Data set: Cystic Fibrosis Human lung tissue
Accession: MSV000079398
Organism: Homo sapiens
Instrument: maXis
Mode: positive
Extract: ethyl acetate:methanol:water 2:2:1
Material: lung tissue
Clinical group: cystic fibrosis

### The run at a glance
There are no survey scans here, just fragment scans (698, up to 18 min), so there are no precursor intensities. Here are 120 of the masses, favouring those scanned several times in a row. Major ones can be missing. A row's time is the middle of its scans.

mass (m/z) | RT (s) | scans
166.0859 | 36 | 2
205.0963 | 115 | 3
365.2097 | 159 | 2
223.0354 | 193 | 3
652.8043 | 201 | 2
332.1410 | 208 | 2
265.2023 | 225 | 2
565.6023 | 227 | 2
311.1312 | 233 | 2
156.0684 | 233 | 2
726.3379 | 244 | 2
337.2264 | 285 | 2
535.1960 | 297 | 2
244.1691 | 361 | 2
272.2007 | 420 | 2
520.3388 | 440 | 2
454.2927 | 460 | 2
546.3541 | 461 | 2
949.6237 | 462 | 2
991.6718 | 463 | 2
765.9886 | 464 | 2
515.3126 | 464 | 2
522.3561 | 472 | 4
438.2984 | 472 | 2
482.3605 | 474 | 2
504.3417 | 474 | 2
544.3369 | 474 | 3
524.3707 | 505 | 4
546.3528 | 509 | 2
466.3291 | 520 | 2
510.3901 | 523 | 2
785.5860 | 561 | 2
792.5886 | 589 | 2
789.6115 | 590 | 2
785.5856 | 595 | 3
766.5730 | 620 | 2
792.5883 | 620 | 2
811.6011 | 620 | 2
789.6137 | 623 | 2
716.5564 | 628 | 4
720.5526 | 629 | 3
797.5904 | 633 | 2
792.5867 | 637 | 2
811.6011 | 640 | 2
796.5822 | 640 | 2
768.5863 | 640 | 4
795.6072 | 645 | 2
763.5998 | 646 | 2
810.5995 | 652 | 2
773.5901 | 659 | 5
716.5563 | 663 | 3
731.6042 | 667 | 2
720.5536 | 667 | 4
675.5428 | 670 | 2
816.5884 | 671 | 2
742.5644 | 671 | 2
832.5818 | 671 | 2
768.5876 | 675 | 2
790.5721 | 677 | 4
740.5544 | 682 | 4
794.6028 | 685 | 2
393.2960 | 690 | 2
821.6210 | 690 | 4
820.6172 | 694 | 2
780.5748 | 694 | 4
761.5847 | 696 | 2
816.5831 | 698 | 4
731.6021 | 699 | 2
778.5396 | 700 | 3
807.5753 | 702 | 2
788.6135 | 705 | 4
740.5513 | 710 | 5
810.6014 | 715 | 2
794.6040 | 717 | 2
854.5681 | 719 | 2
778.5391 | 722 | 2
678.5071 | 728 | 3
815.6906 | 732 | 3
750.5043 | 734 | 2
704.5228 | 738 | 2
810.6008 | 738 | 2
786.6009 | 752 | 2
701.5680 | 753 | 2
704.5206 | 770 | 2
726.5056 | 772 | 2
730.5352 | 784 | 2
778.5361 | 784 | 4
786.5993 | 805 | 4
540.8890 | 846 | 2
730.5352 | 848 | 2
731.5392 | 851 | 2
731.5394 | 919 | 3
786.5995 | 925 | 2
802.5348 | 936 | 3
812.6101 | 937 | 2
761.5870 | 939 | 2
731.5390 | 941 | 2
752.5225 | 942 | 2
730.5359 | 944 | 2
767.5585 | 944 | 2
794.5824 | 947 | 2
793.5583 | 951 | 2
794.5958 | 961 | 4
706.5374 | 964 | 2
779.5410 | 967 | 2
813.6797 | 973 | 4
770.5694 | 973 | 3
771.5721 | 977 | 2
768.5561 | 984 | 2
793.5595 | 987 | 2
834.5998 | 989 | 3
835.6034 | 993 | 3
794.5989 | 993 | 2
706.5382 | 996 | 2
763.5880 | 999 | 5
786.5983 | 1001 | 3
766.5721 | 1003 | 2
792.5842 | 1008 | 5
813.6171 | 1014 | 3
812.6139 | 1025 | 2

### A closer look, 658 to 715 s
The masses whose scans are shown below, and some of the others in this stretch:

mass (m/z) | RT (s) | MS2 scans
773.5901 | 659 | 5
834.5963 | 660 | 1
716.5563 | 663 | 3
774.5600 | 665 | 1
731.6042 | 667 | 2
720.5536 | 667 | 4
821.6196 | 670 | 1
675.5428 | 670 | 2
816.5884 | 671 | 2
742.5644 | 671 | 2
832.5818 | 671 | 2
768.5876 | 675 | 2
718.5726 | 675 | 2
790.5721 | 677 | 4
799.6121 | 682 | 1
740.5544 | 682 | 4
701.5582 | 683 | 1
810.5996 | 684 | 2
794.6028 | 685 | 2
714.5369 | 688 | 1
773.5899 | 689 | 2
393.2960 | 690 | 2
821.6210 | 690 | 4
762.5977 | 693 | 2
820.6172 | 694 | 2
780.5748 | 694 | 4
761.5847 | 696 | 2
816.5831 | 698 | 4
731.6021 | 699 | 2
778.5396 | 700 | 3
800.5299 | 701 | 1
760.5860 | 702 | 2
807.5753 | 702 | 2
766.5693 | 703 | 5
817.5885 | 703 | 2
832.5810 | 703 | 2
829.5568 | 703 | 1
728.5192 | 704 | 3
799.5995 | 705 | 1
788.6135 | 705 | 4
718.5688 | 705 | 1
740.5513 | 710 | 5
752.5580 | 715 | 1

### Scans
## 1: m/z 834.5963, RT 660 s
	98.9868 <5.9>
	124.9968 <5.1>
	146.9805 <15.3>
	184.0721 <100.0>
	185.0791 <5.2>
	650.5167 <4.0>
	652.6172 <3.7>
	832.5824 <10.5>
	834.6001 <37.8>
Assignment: [M+H]+ of PC 40:6, C48H84NO8P. (p = 0.96)

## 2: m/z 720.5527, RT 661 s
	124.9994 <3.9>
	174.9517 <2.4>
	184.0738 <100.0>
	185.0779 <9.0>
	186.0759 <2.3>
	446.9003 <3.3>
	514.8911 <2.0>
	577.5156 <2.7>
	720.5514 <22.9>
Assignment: Level 3: PC 31:0 | C39H78NO8P | [M+H]+. Sum composition; the individual chains are not resolved.

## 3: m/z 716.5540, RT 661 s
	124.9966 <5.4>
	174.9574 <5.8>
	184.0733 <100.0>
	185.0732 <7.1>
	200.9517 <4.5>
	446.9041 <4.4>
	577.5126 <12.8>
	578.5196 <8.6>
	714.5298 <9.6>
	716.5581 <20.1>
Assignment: [M+H]+ of PC O-32:2, C40H78NO7P (rule-based lipid annotation).

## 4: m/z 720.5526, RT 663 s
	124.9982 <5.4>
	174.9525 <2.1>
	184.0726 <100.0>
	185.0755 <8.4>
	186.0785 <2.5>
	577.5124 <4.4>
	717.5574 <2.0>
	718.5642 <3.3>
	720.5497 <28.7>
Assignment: Level 3: PC 31:0 | C39H78NO8P | [M+H]+.

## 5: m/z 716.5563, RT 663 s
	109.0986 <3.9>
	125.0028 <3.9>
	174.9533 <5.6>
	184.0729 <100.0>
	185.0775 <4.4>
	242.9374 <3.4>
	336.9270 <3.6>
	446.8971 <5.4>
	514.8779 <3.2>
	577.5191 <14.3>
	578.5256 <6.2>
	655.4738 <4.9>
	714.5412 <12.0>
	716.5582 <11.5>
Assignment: Level 3: PC O-32:2 | C40H78NO7P | [M+H]+.
Peak assignments: 577.5191 C37H69O4+ (loss of C3H10NO3P); 578.5256 C33H73NO4P+ (loss of C7H6O3); 716.5582 precursor

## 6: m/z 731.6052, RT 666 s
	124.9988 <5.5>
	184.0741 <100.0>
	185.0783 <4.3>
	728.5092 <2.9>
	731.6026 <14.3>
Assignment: The ion is C41H84N2O6P+. (p = 1.00)

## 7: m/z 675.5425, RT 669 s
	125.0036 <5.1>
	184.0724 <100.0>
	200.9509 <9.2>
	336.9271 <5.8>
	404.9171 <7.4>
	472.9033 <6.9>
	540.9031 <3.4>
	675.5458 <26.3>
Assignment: Fragments are those of a sphingomyelin. Mass fits SM 32:1;O2, C37H75N2O6P, as [M+H]+. Sum composition; the individual chains are not resolved.

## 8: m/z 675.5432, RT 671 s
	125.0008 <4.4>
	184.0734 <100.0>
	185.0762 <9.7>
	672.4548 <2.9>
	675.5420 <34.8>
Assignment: Ion C37H76N2O6P+, likely [M+H]+ of C37H75N2O6P; structure open. (p = 0.98)

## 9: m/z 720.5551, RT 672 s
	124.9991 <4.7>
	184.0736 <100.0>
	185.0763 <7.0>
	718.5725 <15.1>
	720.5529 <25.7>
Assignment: Level 3: PC 31:0 | C39H78NO8P | [M+H]+.

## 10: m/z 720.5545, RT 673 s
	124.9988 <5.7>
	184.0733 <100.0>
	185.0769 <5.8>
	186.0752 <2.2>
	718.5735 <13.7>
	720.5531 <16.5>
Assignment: [M+H]+ of PC 31:0, C39H78NO8P (rule-based lipid annotation).

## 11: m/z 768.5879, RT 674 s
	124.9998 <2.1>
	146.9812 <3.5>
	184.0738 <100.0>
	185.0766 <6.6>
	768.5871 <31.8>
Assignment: The ion is C44H83NO7P+. (p = 0.96)

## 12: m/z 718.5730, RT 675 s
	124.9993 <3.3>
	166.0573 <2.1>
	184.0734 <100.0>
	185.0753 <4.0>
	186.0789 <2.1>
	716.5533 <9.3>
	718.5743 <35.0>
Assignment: [M+H]+ of PC O-32:1, C40H80NO7P (rule-based lipid annotation).

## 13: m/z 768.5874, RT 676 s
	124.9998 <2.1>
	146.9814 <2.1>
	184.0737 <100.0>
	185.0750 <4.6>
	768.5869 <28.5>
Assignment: The ion is C44H83NO7P+. (p = 0.96)

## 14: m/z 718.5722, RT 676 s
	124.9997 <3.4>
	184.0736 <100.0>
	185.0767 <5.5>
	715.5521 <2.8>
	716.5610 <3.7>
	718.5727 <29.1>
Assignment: Lipid: PC O-32:1 (C40H80NO7P, [M+H]+). Sum composition; the individual chains are not resolved.

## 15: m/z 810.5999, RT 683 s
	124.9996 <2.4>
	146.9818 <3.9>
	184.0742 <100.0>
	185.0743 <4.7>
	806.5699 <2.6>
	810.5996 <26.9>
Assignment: Ion C46H85NO8P+, likely [M+H]+ of C46H84NO8P; structure open. (p = 0.97)

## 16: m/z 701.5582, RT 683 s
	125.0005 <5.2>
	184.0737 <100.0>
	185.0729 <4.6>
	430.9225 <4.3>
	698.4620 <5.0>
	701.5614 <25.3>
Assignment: sphingomyelin; SM 34:2;O2; C39H77N2O6P; [M+H]+. Only the total of carbons and double bonds is known.

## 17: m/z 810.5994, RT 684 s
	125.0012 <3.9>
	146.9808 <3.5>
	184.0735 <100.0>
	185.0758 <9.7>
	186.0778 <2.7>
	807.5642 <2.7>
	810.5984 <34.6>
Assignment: Ion C46H85NO8P+, likely [M+H]+ of C46H84NO8P; structure open. (p = 0.97)

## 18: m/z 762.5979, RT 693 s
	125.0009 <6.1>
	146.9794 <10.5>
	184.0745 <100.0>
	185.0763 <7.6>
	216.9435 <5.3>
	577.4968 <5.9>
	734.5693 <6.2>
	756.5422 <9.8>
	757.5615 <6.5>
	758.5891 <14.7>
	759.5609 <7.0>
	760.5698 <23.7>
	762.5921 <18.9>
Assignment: Ion C42H85NO8P+, likely [M+H]+ of C42H84NO8P; structure open. (p = 0.96).
Peak assignments: 577.4968 C33H70O5P+ (loss of C9H15NO3); 734.5693 C40H81NO8P+ (loss of C2H4); 762.5921 precursor

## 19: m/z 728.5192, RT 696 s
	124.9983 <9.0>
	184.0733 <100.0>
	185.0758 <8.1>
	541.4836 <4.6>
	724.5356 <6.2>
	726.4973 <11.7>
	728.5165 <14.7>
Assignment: Lipid: PC 32:3 (C40H74NO8P, [M+H]+).
Peak assignments: 541.4836 C33H65O5+ (loss of C7H10NO3P); 728.5165 precursor

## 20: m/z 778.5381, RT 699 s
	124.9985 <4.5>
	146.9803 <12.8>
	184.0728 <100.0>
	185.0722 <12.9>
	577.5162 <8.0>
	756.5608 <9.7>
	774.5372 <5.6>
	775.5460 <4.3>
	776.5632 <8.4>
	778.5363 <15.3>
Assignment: Ion C44H77NO8P+, likely [M+H]+ of C44H76NO8P; structure open. (p = 0.93). Likely class: Glycerophospholipids.
Peak assignments: 577.5162 C37H69O4+; 778.5363 precursor

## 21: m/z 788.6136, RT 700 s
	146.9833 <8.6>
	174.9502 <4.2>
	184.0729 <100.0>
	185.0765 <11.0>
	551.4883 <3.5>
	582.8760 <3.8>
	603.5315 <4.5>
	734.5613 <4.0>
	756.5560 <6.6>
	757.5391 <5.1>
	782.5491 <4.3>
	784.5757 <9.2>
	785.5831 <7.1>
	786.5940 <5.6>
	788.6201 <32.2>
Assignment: Ion C44H87NO8P+, likely [M+H]+ of C44H86NO8P; structure open. (p = 0.93).
Peak assignments: 603.5315 C39H71O4+; 788.6201 precursor

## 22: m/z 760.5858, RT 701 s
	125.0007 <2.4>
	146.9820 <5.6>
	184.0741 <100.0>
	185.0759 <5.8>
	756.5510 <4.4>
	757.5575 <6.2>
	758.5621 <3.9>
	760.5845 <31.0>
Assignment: Ion C42H83NO8P+, likely [M+H]+ of C42H82NO8P; structure open. (p = 0.95) Likely class: Glycerophospholipids.

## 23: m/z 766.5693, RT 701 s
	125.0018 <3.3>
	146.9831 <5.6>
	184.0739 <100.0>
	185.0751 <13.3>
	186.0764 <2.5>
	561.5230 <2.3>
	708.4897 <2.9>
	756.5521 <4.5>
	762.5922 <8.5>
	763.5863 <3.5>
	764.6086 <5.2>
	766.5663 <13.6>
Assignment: The ion is C44H81NO7P+. (p = 1.00)

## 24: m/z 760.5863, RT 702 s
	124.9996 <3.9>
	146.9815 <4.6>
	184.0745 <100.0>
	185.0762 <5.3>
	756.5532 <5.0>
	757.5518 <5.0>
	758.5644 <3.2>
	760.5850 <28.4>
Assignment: Ion C42H83NO8P+, likely [M+H]+ of C42H82NO8P; structure open. (p = 0.96)

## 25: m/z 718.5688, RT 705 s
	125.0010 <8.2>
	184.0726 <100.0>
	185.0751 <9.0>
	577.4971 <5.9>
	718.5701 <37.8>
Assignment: Ion C40H81NO7P+, likely [M+H]+ of C40H80NO7P; structure open. (p = 0.98).
Peak assignments: 577.4971 C33H70O5P+ (loss of C7H11NO2); 718.5701 precursor

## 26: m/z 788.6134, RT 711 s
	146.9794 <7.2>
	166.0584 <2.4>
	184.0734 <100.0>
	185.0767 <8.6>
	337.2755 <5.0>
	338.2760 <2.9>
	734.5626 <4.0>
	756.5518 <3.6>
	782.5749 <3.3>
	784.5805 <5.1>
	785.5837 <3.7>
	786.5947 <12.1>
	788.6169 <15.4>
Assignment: Ion C44H87NO8P+, likely [M+H]+ of C44H86NO8P; structure open. (p = 0.95)

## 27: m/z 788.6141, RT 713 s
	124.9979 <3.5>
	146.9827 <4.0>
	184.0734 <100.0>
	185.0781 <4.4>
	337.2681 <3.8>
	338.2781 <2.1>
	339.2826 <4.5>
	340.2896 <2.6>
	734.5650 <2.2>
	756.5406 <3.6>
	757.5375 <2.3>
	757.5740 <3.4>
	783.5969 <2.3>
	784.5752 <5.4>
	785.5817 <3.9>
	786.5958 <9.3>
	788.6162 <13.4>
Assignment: Ion C44H87NO8P+, likely [M+H]+ of C44H86NO8P; structure open. (p = 0.94)

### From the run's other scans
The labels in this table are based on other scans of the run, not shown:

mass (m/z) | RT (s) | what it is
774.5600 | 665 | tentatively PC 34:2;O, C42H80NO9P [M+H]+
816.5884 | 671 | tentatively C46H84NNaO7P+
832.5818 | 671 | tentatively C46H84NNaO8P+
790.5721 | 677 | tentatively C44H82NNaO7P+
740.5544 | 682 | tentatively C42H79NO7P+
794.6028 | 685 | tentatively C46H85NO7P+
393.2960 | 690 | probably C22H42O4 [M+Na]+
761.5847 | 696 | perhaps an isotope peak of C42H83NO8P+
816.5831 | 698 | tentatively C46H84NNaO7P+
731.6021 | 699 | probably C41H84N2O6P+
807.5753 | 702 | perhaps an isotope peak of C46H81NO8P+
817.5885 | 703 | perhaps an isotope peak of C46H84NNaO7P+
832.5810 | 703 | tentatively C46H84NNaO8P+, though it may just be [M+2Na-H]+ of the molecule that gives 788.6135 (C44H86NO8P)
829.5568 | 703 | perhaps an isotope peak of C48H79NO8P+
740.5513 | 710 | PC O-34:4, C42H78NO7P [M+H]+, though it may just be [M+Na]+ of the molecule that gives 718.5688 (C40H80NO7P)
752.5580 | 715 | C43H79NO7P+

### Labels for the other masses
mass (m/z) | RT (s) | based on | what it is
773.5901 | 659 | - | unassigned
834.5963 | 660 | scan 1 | PC 40:6, C48H84NO8P [M+H]+
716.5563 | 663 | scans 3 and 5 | PC O-32:2, C40H78NO7P [M+H]+
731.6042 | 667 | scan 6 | C41H84N2O6P+
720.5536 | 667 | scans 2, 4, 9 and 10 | PC 31:0, C39H78NO8P [M+H]+
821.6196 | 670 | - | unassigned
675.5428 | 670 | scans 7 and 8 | SM 32:1;O2, C37H75N2O6P [M+H]+
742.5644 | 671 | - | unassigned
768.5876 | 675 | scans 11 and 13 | C44H83NO7P+
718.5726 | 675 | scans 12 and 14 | PC O-32:1, C40H80NO7P [M+H]+
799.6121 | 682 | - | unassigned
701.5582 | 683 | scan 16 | SM 34:2;O2, C39H77N2O6P [M+H]+
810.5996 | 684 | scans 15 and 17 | probably C46H84NO8P [M+H]+
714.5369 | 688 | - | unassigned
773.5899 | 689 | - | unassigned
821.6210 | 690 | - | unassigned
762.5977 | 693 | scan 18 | probably C42H84NO8P [M+H]+
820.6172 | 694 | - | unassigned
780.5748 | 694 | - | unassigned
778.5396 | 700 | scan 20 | probably C44H76NO8P [M+H]+
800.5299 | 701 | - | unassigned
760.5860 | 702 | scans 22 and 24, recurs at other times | probably C42H82NO8P [M+H]+ (perhaps background, or a peak's tail)
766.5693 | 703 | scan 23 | C44H81NO7P+
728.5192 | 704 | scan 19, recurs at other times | PC 32:3, C40H74NO8P [M+H]+ (perhaps background, or a peak's tail)
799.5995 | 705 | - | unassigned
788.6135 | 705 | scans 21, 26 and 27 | probably C44H86NO8P [M+H]+
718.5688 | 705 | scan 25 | probably C40H80NO7P [M+H]+